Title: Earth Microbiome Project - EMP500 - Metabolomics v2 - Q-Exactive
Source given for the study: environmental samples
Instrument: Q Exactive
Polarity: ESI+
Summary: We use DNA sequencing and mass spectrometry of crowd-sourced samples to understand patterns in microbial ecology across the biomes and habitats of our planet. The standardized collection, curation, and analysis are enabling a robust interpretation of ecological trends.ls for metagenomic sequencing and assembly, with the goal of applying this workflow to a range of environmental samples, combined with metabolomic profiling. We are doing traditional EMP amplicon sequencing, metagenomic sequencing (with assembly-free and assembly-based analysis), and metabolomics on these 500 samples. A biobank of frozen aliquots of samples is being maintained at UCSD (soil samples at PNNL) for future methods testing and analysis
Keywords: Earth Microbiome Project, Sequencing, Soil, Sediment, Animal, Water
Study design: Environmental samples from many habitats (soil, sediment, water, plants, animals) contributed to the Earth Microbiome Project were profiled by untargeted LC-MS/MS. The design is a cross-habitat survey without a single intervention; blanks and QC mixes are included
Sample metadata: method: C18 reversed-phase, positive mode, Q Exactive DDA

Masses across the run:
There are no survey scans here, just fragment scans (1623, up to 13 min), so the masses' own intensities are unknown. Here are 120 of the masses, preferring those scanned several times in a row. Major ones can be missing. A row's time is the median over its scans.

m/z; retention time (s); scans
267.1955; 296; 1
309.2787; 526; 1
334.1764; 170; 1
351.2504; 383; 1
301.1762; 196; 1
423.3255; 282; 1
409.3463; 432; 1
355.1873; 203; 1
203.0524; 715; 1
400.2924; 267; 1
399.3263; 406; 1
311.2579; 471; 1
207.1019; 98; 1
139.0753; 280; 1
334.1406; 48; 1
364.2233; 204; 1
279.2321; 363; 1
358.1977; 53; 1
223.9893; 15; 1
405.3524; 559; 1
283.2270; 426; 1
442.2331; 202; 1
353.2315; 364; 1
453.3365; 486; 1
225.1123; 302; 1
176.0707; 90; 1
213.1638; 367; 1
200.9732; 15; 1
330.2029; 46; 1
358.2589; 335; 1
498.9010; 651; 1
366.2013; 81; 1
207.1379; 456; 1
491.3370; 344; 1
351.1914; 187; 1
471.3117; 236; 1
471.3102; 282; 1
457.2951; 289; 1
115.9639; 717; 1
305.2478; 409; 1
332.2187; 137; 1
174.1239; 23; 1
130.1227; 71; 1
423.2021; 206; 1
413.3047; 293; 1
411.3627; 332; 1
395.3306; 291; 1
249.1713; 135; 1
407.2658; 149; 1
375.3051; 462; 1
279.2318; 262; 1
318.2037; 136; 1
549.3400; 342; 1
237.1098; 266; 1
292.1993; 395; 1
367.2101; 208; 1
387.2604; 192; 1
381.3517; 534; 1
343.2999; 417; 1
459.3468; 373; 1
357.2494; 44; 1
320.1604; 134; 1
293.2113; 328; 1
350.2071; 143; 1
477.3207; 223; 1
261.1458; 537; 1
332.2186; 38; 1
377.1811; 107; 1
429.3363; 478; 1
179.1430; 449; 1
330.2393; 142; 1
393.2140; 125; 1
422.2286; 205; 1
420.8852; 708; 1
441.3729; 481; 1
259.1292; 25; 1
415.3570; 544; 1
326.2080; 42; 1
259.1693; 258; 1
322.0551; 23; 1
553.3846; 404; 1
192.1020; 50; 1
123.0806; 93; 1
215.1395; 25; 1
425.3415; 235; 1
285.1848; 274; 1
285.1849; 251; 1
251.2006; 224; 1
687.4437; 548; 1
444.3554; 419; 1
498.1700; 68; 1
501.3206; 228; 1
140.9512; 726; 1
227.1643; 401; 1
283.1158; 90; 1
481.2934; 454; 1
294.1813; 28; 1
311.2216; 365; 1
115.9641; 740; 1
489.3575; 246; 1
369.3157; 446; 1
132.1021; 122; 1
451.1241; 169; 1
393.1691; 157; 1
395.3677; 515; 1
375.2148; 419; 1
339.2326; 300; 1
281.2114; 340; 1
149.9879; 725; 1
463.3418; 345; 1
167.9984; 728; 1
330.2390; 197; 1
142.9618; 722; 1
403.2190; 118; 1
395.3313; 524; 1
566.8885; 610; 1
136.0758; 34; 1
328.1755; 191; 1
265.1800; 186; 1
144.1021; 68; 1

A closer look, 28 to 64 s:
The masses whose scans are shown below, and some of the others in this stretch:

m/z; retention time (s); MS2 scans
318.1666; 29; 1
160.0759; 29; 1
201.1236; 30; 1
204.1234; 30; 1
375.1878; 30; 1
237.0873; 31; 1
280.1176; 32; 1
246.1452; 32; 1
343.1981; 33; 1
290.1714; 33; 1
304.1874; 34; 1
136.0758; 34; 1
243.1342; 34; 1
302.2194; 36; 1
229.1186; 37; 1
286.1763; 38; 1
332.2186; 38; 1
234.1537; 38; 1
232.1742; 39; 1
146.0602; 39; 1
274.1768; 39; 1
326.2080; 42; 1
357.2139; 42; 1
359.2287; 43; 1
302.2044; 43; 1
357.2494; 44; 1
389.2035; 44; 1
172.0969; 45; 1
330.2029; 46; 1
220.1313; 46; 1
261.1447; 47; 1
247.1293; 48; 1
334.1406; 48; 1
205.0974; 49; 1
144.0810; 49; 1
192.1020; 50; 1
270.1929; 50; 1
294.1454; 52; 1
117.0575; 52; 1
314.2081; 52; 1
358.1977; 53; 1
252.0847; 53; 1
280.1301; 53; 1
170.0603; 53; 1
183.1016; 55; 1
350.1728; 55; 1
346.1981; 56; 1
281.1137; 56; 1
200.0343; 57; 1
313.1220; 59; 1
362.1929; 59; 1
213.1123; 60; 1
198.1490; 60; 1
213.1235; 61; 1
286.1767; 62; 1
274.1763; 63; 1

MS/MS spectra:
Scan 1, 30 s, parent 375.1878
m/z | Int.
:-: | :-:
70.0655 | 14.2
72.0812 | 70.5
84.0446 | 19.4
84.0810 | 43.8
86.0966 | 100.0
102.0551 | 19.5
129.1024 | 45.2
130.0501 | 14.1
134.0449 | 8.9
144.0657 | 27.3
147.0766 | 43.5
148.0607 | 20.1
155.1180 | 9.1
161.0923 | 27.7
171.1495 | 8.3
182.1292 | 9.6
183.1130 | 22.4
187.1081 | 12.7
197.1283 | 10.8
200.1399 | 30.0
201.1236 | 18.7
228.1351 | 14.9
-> Ion C15H27N4O7+, likely [M+H]+ of C15H26N4O7; structure open. (p = 0.81).
Peak formulas, by exact mass:
- 228.1351 C10H18N3O3+
- 201.1236 C9H17N2O3+
- 200.1399 C9H18N3O2+
- 197.1283 C10H17N2O2+
- 187.1081 C8H15N2O3+
- 183.1130 C9H15N2O2+
- 182.1292 C9H16N3O+
- 171.1495 C9H19N2O+
- 161.0923 C6H13N2O3+
- 155.1180 C8H15N2O+
- 148.0607 C5H10NO4+
- 147.0766 C5H11N2O3+
- 144.0657 C6H10NO3+
- 134.0449 C4H8NO4+
- 130.0501 C5H8NO3+
- 129.1024 C6H13N2O+
- 102.0551 C4H8NO2+
- 86.0966 C5H12N+
- 84.0810 C5H10N+
- 84.0446 C4H6NO+
- 72.0812 C4H10N+
- 70.0655 C4H8N+

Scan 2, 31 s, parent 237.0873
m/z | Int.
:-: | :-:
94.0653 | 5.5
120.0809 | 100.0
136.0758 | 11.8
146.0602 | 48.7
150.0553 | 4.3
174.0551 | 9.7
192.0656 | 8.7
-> Likely Formylkynurenine, NC(CC(=O)c1ccccc1NC=O)C(=O)O (C11H12N2O4, [M+H]+). (p = 0.80).
Structure candidates for C11H12N2O4 [M+H]+, most likely first:
- Formylkynurenine, NC(CC(=O)c1ccccc1NC=O)C(=O)O 80%
- 4-(2-aminophenyl)-2-formamido-4-oxobutanoic acid, Nc1ccccc1C(=O)CC(NC=O)C(=O)O 5%
- other 15%
Peak formulas, by exact mass:
- 192.0656 C10H10NO3+ (loss of CH3NO)
- 174.0551 C10H8NO2+ (loss of CH5NO2)
- 150.0553 C8H8NO2+ (piece *C(=O)c1ccccc1NC=O)
- 146.0602 C9H8NO+ (loss of C2H5NO3)
- 136.0758 C8H10NO+
- 120.0809 C8H10N+
- 94.0653 C6H8N+

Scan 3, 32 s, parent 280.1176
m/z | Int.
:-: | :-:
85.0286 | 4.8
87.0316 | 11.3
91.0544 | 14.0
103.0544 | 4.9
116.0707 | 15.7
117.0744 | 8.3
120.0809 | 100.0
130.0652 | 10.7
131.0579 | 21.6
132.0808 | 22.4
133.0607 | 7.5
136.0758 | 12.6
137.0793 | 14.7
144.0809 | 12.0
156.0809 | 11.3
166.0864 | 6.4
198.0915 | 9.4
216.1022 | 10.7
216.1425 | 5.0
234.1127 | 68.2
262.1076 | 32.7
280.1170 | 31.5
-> Composition C14H18NO5+; not identified further. (p = 0.99). Likely class: Carboxylic acids and derivatives.
Structure candidates for C14H19NO6 [M+H-H2O]+, most likely first:
- O=C(O)C(Cc1ccccc1)NCC(=O)C(O)C(O)CO 27%
- O=C(O)C(Cc1ccccc1)NCC1(O)OCC(O)C1O 11%
- other 62%
Peak formulas, by exact mass:
- 280.1170 precursor
- 262.1076 C14H16NO4+ (loss of H2O)
- 234.1127 C13H16NO3+ (loss of CH2O2)
- 216.1022 C13H14NO2+ (loss of CH2O2 + H2O)
- 198.0915 C13H12NO+
- 166.0864 C9H12NO2+
- 156.0809 C11H10N+
- 144.0809 C10H10N+
- 136.0758 C8H10NO+
- 132.0808 C9H10N+
- 130.0652 C9H8N+
- 120.0809 C8H10N+
- 116.0707 C5H10NO2+
- 103.0544 C8H7+
- 91.0544 C7H7+
- 85.0286 C4H5O2+

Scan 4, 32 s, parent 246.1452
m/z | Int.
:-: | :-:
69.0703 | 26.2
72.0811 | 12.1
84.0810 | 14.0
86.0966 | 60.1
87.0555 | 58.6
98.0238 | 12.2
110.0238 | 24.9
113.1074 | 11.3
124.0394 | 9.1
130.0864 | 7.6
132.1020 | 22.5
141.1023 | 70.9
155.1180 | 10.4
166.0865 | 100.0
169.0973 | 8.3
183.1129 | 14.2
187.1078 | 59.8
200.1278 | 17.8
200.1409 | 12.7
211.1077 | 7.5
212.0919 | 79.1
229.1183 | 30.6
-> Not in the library, but it fragments like aspartylleucine (CC(C)CC(NC(=O)C(N)CC(=O)O)C(=O)O) offset by -0.9840 = +HN -O. So [M+H]+ of C10H19N3O4. Treat the relationship as a lead only.
Peak formulas, by exact mass:
- 229.1183 C10H17N2O4+ (loss of NH3)
- 211.1077 C10H15N2O3+ (loss of H2O + NH3)
- 187.1078 C8H15N2O3+ (loss of C2H5NO)
- 183.1129 C9H15N2O2+ (loss of CH5NO2)
- 169.0973 C8H13N2O2+ (loss of C2H7NO2)
- 166.0865 C9H12NO2+
- 155.1180 C8H15N2O+ (loss of C2H5NO3)
- 141.1023 C7H13N2O+
- 132.1020 C6H14NO2+
- 124.0394 C6H6NO2+
- 113.1074 C6H13N2+
- 110.0238 C5H4NO2+
- 98.0238 C4H4NO2+
- 87.0555 C3H7N2O+
- 86.0966 C5H12N+
- 84.0810 C5H10N+
- 72.0811 C4H10N+
- 69.0703 C5H9+

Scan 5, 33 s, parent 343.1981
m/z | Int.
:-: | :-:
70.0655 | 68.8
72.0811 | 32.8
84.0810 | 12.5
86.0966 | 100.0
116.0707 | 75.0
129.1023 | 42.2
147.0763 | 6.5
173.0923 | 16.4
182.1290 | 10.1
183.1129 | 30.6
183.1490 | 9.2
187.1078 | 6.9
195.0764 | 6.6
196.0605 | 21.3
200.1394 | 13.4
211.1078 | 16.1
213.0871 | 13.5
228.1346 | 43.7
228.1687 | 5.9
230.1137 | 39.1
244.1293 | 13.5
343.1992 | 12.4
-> Ion C15H27N4O5+, likely [M+H]+ of C15H26N4O5; structure open. (p = 0.93).
Structure candidates for C15H26N4O5 [M+H]+, most likely first:
- Leu-Asn-Pro, CC(C)CC(N)C(=O)NC(CC(N)=O)C(=O)N1CCCC1C(=O)O 53%
- Ile-Asn-Pro, CCC(C)C(N)C(=O)NC(CC(N)=O)C(=O)N1CCCC1C(=O)O 8%
- other 39%
Peak formulas, by exact mass:
- 343.1992 precursor
- 244.1293 C10H18N3O4+ (loss of C5H9NO)
- 230.1137 C9H16N3O4+
- 228.1346 C10H18N3O3+
- 213.0871 C9H13N2O4+
- 211.1078 C10H15N2O3+
- 200.1394 C9H18N3O2+
- 196.0605 C9H10NO4+
- 195.0764 C9H11N2O3+
- 187.1078 C8H15N2O3+
- 183.1490 C10H19N2O+
- 183.1129 C9H15N2O2+
- 182.1290 C9H16N3O+
- 173.0923 C7H13N2O3+
- 147.0763 C5H11N2O3+
- 129.1023 C6H13N2O+
- 116.0707 C5H10NO2+
- 86.0966 C5H12N+
- 84.0810 C5H10N+
- 72.0811 C4H10N+
- 70.0655 C4H8N+

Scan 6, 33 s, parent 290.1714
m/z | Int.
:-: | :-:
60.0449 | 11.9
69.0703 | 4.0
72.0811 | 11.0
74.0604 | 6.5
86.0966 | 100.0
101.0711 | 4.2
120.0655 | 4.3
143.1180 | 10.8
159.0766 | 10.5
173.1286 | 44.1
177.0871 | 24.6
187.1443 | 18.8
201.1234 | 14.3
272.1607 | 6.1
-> Ion C12H24N3O5+, likely [M+H]+ of C12H23N3O5; structure open. (p = 0.97). Likely class: Polypeptides.
Structure candidates for C12H23N3O5 [M+H]+, most likely first:
- Ile-Ser-Ala, CCC(C)C(N)C(=O)NC(CO)C(=O)NC(C)C(=O)O 46%
- Leu-Ser-Ala, CC(C)CC(N)C(=O)NC(CO)C(=O)NC(C)C(=O)O 9%
- other 45%
Peak formulas, by exact mass:
- 272.1607 C12H22N3O4+ (loss of H2O)
- 201.1234 C9H17N2O3+ (loss of C3H7NO2)
- 187.1443 C9H19N2O2+
- 177.0871 C6H13N2O4+
- 173.1286 C8H17N2O2+
- 159.0766 C6H11N2O3+
- 143.1180 C7H15N2O+
- 120.0655 C4H10NO3+
- 101.0711 C4H9N2O+
- 86.0966 C5H12N+
- 74.0604 C3H8NO+
- 72.0811 C4H10N+
- 69.0703 C5H9+
- 60.0449 C2H6NO+

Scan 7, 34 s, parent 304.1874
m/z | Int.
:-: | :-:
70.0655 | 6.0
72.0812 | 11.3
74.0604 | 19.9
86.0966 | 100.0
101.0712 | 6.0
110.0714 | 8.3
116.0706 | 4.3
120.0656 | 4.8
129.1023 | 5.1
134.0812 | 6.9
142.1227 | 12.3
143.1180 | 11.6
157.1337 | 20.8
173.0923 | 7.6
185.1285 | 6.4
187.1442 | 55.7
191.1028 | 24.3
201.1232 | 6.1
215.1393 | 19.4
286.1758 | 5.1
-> Ion C13H26N3O5+, likely [M+H]+ of C13H25N3O5; structure open. (p = 0.98). Likely class: Polypeptides.
Structure candidates for C13H25N3O5 [M+H]+, most likely first:
- Ile-Thr-Ala, CCC(C)C(N)C(=O)NC(C(=O)NC(C)C(=O)O)C(C)O 45%
- Leu-Thr-Ala, CC(C)CC(N)C(=O)NC(C(=O)NC(C)C(=O)O)C(C)O 6%
- other 49%
Peak formulas, by exact mass:
- 286.1758 C13H24N3O4+ (loss of H2O)
- 215.1393 C10H19N2O3+ (loss of C3H7NO2)
- 201.1232 C9H17N2O3+
- 191.1028 C7H15N2O4+
- 187.1442 C9H19N2O2+
- 185.1285 C9H17N2O2+
- 173.0923 C7H13N2O3+
- 157.1337 C8H17N2O+
- 143.1180 C7H15N2O+
- 142.1227 C8H16NO+
- 134.0812 C5H12NO3+
- 129.1023 C6H13N2O+
- 120.0656 C4H10NO3+
- 116.0706 C5H10NO2+
- 110.0714 C5H8N3+
- 101.0712 C4H9N2O+
- 86.0966 C5H12N+
- 74.0604 C3H8NO+
- 72.0812 C4H10N+
- 70.0655 C4H8N+

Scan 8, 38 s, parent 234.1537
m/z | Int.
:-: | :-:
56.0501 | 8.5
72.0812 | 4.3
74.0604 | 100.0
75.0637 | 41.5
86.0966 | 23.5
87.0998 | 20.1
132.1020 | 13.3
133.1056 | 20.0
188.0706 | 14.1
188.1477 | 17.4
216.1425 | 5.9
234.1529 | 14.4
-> Ion C10H21N2O4+, likely [M+H]+ of C10H20N2O4; structure open. (p = 0.88) Likely class: Carboxylic acids and derivatives. The selected precursor is its M+1 isotope peak.

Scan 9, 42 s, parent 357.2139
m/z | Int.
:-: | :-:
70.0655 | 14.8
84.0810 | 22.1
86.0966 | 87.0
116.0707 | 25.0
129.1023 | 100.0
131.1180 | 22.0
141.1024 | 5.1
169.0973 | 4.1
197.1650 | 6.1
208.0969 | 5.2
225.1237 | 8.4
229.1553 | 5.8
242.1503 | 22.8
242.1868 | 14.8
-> Ion C16H29N4O5+, likely [M+H]+ of C16H28N4O5; structure open. (p = 0.88).
Peak formulas, by exact mass:
- 242.1868 C12H24N3O2+
- 242.1503 C11H20N3O3+
- 229.1553 C11H21N2O3+
- 225.1237 C11H17N2O3+
- 208.0969 C11H14NO3+
- 197.1650 C11H21N2O+
- 169.0973 C8H13N2O2+
- 141.1024 C7H13N2O+
- 131.1180 C6H15N2O+
- 129.1023 C6H13N2O+
- 116.0707 C5H10NO2+
- 86.0966 C5H12N+
- 84.0810 C5H10N+
- 70.0655 C4H8N+

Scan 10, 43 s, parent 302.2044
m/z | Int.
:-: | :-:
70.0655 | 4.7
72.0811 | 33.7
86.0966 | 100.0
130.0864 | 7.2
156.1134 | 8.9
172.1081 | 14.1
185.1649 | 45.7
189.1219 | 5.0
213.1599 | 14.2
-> Small ions: 86.0966 C5H12N+, 72.0811 C4H10N+. Often a marker: 86.0966 (leucine or isoleucine immonium); isomers are possible. Formula: undetermined. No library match.

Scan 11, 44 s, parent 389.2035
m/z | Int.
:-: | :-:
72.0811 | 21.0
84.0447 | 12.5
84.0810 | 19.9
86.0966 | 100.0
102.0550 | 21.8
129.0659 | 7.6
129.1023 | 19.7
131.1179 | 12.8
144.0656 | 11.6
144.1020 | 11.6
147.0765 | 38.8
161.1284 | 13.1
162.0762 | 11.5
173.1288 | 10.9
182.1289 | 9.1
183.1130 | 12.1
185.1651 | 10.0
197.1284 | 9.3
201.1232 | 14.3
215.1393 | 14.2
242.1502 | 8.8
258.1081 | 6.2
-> [M+H]+ of C16H28N4O7; a weak lead is Leu-Glu-Gln, CC(C)CC(N)C(=O)NC(CCC(=O)O)C(=O)NC(CCC(N)=O)C(=O)O or something close to it. (p = 0.51).
Peak formulas, by exact mass:
- 258.1081 C10H16N3O5+
- 242.1502 C11H20N3O3+
- 215.1393 C10H19N2O3+
- 201.1232 C9H17N2O3+
- 197.1284 C10H17N2O2+
- 185.1651 C10H21N2O+
- 183.1130 C9H15N2O2+
- 182.1289 C9H16N3O+
- 173.1288 C8H17N2O2+
- 162.0762 C6H12NO4+
- 161.1284 C7H17N2O2+
- 147.0765 C5H11N2O3+
- 144.1020 C7H14NO2+
- 144.0656 C6H10NO3+
- 131.1179 C6H15N2O+
- 129.1023 C6H13N2O+
- 129.0659 C5H9N2O2+
- 102.0550 C4H8NO2+
- 86.0966 C5H12N+
- 84.0810 C5H10N+
- 84.0447 C4H6NO+
- 72.0811 C4H10N+

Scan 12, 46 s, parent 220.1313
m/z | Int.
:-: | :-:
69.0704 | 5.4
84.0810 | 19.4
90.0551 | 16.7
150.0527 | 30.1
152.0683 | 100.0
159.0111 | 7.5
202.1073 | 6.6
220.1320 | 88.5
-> Ion formula probably C11H19NNaO2+. Another ion of the same compound would help confirm this. (p = 0.72).
Peak formulas, by exact mass:
- 220.1320 precursor
- 152.0683 C6H11NNaO2+ (loss of C5H8)
- 150.0527 C6H9NNaO2+ (loss of C5H10)
- 90.0551 C3H8NO2+
- 84.0810 C5H10N+
- 69.0704 C5H9+

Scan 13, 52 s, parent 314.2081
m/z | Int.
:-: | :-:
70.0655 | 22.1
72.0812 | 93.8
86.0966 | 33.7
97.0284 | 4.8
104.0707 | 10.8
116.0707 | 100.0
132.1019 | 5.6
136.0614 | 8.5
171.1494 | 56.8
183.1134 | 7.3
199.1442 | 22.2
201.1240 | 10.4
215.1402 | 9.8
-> [M+H]+ of C15H27N3O4; a weak lead is Val-Val-Pro, CC(C)C(N)C(=O)NC(C(=O)N1CCCC1C(=O)O)C(C)C or something close to it. (p = 0.59). Likely class: Carboxylic acids and derivatives.
Peak formulas, by exact mass:
- 201.1240 C9H17N2O3+
- 199.1442 C10H19N2O2+
- 183.1134 C9H15N2O2+
- 171.1494 C9H19N2O+
- 136.0614 C4H10NO4+
- 132.1019 C6H14NO2+
- 116.0707 C5H10NO2+
- 104.0707 C4H10NO2+
- 97.0284 C5H5O2+
- 86.0966 C5H12N+
- 72.0812 C4H10N+
- 70.0655 C4H8N+

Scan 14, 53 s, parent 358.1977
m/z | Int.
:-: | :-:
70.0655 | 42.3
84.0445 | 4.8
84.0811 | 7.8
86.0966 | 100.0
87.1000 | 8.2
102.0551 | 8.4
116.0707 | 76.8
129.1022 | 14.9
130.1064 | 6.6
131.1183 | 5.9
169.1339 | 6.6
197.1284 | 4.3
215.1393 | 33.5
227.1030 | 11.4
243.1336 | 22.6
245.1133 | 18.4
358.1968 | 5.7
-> [M+H]+ of C16H27N3O6; a weak lead is Ile-Glu-Pro, CCC(C)C(N)C(=O)NC(CCC(=O)O)C(=O)N1CCCC1C(=O)O or something close to it. (p = 0.52). Likely class: Carboxylic acids and derivatives.
Structure candidates for C16H27N3O6 [M+H]+, most likely first:
- Ile-Glu-Pro, CCC(C)C(N)C(=O)NC(CCC(=O)O)C(=O)N1CCCC1C(=O)O 26%
- Leu-Glu-Pro, CC(C)CC(N)C(=O)NC(CCC(=O)O)C(=O)N1CCCC1C(=O)O 8%
- other 66%
Peak formulas, by exact mass:
- 358.1968 precursor
- 245.1133 C10H17N2O5+
- 243.1336 C11H19N2O4+
- 227.1030 C10H15N2O4+
- 215.1393 C10H19N2O3+
- 197.1284 C10H17N2O2+
- 169.1339 C9H17N2O+
- 131.1183 C6H15N2O+
- 129.1022 C6H13N2O+
- 116.0707 C5H10NO2+
- 102.0551 C4H8NO2+
- 86.0966 C5H12N+
- 84.0811 C5H10N+
- 84.0445 C4H6NO+
- 70.0655 C4H8N+

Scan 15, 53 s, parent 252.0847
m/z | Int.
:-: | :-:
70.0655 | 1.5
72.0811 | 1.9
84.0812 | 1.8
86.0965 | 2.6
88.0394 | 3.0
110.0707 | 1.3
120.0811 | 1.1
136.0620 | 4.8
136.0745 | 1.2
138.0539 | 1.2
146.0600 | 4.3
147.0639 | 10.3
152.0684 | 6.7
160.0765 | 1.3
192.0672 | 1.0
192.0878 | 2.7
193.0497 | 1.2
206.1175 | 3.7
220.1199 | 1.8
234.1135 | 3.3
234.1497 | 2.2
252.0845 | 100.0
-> Composition C10H15NNaO5+; not identified further. Another ion of the same compound would help confirm this.

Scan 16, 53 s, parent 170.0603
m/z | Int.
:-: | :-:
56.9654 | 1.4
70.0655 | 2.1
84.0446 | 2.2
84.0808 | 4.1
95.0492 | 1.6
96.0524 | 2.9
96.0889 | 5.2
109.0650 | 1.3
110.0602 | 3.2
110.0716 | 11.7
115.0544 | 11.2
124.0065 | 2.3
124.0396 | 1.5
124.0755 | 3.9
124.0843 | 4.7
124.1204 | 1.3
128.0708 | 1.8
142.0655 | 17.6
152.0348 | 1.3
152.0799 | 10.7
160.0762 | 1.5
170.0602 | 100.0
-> Ion C11H8NO+, likely [M+H]+ of C11H7NO; structure open.

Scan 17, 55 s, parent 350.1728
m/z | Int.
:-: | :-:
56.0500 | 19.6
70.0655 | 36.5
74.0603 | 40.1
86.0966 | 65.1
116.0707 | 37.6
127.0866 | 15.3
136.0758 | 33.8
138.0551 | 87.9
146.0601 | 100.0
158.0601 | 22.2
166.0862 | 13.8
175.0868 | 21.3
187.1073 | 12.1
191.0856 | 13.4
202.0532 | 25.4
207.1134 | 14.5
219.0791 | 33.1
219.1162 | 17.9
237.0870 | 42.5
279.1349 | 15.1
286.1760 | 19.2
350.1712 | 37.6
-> Small ions: 138.0551 C7H8NO2+, 136.0758 C8H10NO+, 127.0866 C6H11N2O+, 116.0707 C5H10NO2+, 86.0966 C5H12N+, 74.0603 C3H8NO+, 70.0655 C4H8N+, 56.0500 C3H6N+. Often a marker: 136.0758 (tyrosine immonium), 86.0966 (leucine or isoleucine immonium), 70.0655 (proline immonium); isomers are possible. Formula: undetermined. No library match.

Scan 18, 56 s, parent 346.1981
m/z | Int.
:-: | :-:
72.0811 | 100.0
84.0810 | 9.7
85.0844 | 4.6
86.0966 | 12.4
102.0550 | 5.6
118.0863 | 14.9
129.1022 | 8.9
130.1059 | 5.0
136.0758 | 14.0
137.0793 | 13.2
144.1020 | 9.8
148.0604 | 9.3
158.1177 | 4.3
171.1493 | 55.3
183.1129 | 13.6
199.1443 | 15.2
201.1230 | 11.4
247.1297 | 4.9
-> [M+H]+ of C15H27N3O6; a weak lead is Val-Val-Glu, CC(C)C(N)C(=O)NC(C(=O)NC(CCC(=O)O)C(=O)O)C(C)C or something close to it. (p = 0.51).
Structure candidates for C15H27N3O6 [M+H]+, most likely first:
- Val-Val-Glu, CC(C)C(N)C(=O)NC(C(=O)NC(CCC(=O)O)C(=O)O)C(C)C 23%
- Val-Glu-Val, CC(C)C(N)C(=O)NC(CCC(=O)O)C(=O)NC(C(=O)O)C(C)C 3%
- other 74%
Peak formulas, by exact mass:
- 247.1297 C10H19N2O5+ (loss of C5H9NO)
- 201.1230 C9H17N2O3+
- 199.1443 C10H19N2O2+
- 183.1129 C9H15N2O2+
- 171.1493 C9H19N2O+
- 158.1177 C8H16NO2+
- 148.0604 C5H10NO4+
- 144.1020 C7H14NO2+
- 136.0758 C8H10NO+
- 129.1022 C6H13N2O+
- 118.0863 C5H12NO2+
- 102.0550 C4H8NO2+
- 86.0966 C5H12N+
- 84.0810 C5H10N+
- 72.0811 C4H10N+

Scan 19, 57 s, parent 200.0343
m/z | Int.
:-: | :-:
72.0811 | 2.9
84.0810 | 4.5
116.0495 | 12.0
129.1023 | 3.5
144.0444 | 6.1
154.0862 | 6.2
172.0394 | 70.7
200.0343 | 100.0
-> Ion formula probably C11H6NO3+. (p = 0.76).
Structure candidates, most likely first:
- 2-(2,5-dioxopyrrol-1-yl)benzoic acid, O=C(O)c1ccccc1N1C(=O)C=CC1=O as [M+H-H2O]+ 28%
- furo[3,2-g]quinoline-4,9-dione, O=C1c2cccnc2C(=O)c2occc21 as [M+H]+ 4%
- other 68%
Peak formulas, by exact mass:
- 200.0343 precursor
- 172.0394 C10H6NO2+ (loss of CO)
- 144.0444 C9H6NO+ (loss of C2O2)
- 116.0495 C8H6N+ (loss of C3O3)

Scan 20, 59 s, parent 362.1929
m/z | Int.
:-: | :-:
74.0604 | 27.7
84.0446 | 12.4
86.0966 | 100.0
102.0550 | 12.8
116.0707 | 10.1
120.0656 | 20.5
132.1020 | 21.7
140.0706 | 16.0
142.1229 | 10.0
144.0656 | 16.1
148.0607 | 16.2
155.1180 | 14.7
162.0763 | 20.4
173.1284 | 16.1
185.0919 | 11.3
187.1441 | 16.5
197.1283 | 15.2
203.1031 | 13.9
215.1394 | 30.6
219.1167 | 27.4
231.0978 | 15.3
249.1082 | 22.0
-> [M+H]+ of C15H27N3O7; a weak lead is Thr-Ile-Glu, CCC(C)C(NC(=O)C(N)C(C)O)C(=O)NC(CCC(=O)O)C(=O)O or something close to it. (p = 0.51).
Peak formulas, by exact mass:
- 249.1082 C9H17N2O6+
- 231.0978 C9H15N2O5+
- 215.1394 C10H19N2O3+
- 203.1031 C8H15N2O4+
- 197.1283 C10H17N2O2+
- 187.1441 C9H19N2O2+
- 185.0919 C8H13N2O3+
- 173.1284 C8H17N2O2+
- 162.0763 C6H12NO4+
- 155.1180 C8H15N2O+
- 148.0607 C5H10NO4+
- 144.0656 C6H10NO3+
- 142.1229 C8H16NO+
- 140.0706 C7H10NO2+
- 132.1020 C6H14NO2+
- 120.0656 C4H10NO3+
- 116.0707 C5H10NO2+
- 102.0550 C4H8NO2+
- 86.0966 C5H12N+
- 84.0446 C4H6NO+
- 74.0604 C3H8NO+

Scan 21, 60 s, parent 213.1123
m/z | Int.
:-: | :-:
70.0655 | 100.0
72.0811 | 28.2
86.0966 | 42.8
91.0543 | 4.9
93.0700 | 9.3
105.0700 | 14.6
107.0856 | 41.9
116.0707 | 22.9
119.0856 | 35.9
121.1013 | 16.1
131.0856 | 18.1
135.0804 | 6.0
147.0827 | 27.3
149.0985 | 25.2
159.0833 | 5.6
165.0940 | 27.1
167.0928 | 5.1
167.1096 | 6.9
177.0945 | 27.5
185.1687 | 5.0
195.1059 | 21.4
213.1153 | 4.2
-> Small ions: 135.0804 C9H11O+, 119.0856 C9H11+, 107.0856 C8H11+, 105.0700 C8H9+, 93.0700 C7H9+, 72.0811 C4H10N+, 70.0655 C4H8N+. Often a marker: 70.0655 (proline immonium); isomers are possible. Formula: undetermined. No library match.

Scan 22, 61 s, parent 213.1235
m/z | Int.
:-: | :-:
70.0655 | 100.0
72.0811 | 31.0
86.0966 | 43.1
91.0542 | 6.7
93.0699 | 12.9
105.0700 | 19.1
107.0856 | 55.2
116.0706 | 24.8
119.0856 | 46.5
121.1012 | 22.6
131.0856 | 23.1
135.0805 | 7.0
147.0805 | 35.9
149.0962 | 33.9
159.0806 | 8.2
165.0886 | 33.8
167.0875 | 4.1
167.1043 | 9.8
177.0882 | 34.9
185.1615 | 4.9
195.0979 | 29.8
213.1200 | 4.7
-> Ion C10H17N2O3+, likely [M+H]+ of C10H16N2O3; structure open. (p = 0.81).
Structure candidates for C10H16N2O3 [M+H]+, most likely first:
- Pro-Pro, O=C(O)C1CCCN1C(=O)C1CCCN1 11%
- other 89%
Peak formulas, by exact mass:
- 135.0805 C9H11O+ (loss of CH6N2O2)
- 119.0856 C9H11+ (loss of CH6N2O3)
- 116.0706 C5H10NO2+ (loss of C5H7NO)
- 107.0856 C8H11+
- 105.0700 C8H9+
- 93.0699 C7H9+
- 91.0542 C7H7+
- 86.0966 C5H12N+
- 72.0811 C4H10N+
- 70.0655 C4H8N+

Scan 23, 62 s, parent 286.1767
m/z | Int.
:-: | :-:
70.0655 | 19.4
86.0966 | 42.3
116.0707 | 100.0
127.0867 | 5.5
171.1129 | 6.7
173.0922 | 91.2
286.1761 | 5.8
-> Small ions: 173.0922 C7H13N2O3+, 171.1129 C8H15N2O2+, 127.0867 C6H11N2O+, 116.0707 C5H10NO2+, 86.0966 C5H12N+, 70.0655 C4H8N+. Often a marker: 86.0966 (leucine or isoleucine immonium), 70.0655 (proline immonium); isomers are possible. Tentative formulas, best first: C13H24N3O4+, score 0.38. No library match. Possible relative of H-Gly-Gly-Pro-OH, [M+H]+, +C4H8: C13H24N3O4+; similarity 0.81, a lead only.

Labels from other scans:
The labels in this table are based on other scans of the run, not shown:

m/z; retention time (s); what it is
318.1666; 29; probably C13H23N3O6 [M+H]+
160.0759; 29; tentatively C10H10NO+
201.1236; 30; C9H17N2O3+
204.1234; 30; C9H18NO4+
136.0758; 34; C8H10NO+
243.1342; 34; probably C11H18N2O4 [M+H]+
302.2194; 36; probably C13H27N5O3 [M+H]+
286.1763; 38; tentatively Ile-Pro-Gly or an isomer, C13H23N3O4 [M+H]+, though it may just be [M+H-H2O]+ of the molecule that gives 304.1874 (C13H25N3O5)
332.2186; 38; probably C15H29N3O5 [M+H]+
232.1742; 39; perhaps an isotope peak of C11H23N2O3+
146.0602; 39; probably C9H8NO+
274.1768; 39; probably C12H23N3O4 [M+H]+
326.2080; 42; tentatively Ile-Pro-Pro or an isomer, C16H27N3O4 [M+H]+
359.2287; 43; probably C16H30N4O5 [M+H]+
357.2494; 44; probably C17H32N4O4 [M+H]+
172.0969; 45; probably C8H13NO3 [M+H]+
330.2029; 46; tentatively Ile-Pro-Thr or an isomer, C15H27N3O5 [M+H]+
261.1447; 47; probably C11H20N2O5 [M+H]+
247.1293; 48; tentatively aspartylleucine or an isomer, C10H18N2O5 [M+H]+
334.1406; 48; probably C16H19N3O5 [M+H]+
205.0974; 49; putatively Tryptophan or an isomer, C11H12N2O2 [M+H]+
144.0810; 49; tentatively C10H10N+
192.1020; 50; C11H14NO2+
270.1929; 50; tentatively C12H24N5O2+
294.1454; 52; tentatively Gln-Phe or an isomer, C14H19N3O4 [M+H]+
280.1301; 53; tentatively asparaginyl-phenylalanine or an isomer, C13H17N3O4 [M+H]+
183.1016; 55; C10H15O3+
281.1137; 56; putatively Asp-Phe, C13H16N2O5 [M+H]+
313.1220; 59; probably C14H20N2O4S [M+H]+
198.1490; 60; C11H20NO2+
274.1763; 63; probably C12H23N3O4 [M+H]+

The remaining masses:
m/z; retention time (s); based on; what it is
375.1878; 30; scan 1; probably C15H26N4O7 [M+H]+
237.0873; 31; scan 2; likely Formylkynurenine, C11H12N2O4 [M+H]+
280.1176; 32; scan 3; C14H18NO5+
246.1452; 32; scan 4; probably C10H19N3O4 [M+H]+
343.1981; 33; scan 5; probably C15H26N4O5 [M+H]+
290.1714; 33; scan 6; probably C12H23N3O5 [M+H]+
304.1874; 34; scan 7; probably C13H25N3O5 [M+H]+
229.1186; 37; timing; probably [M+H-NH3]+ of the molecule that gives 246.1452 (C10H19N3O4)
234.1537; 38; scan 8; perhaps an isotope peak of C10H21N2O4+
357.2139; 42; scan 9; probably C16H28N4O5 [M+H]+
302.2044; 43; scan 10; unlabelled
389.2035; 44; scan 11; tentatively Leu-Glu-Gln or an isomer, C16H28N4O7 [M+H]+
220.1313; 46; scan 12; tentatively C11H19NNaO2+
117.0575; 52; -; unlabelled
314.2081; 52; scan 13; tentatively Val-Val-Pro or an isomer, C15H27N3O4 [M+H]+
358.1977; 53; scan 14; tentatively Ile-Glu-Pro or an isomer, C16H27N3O6 [M+H]+
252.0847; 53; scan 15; probably C10H15NNaO5+
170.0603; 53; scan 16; probably C11H7NO [M+H]+
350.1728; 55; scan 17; unlabelled
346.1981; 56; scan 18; tentatively Val-Val-Glu or an isomer, C15H27N3O6 [M+H]+
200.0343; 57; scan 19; tentatively C11H6NO3+
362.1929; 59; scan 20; tentatively Thr-Ile-Glu or an isomer, C15H27N3O7 [M+H]+
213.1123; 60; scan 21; unlabelled
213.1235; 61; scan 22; probably C10H16N2O3 [M+H]+
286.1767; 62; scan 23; unlabelled

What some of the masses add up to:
- At 32 s, 2 masses probably come from one molecule, C10H19N3O4: 246.1452 [M+H]+ and 229.1186 [M+H-NH3]+.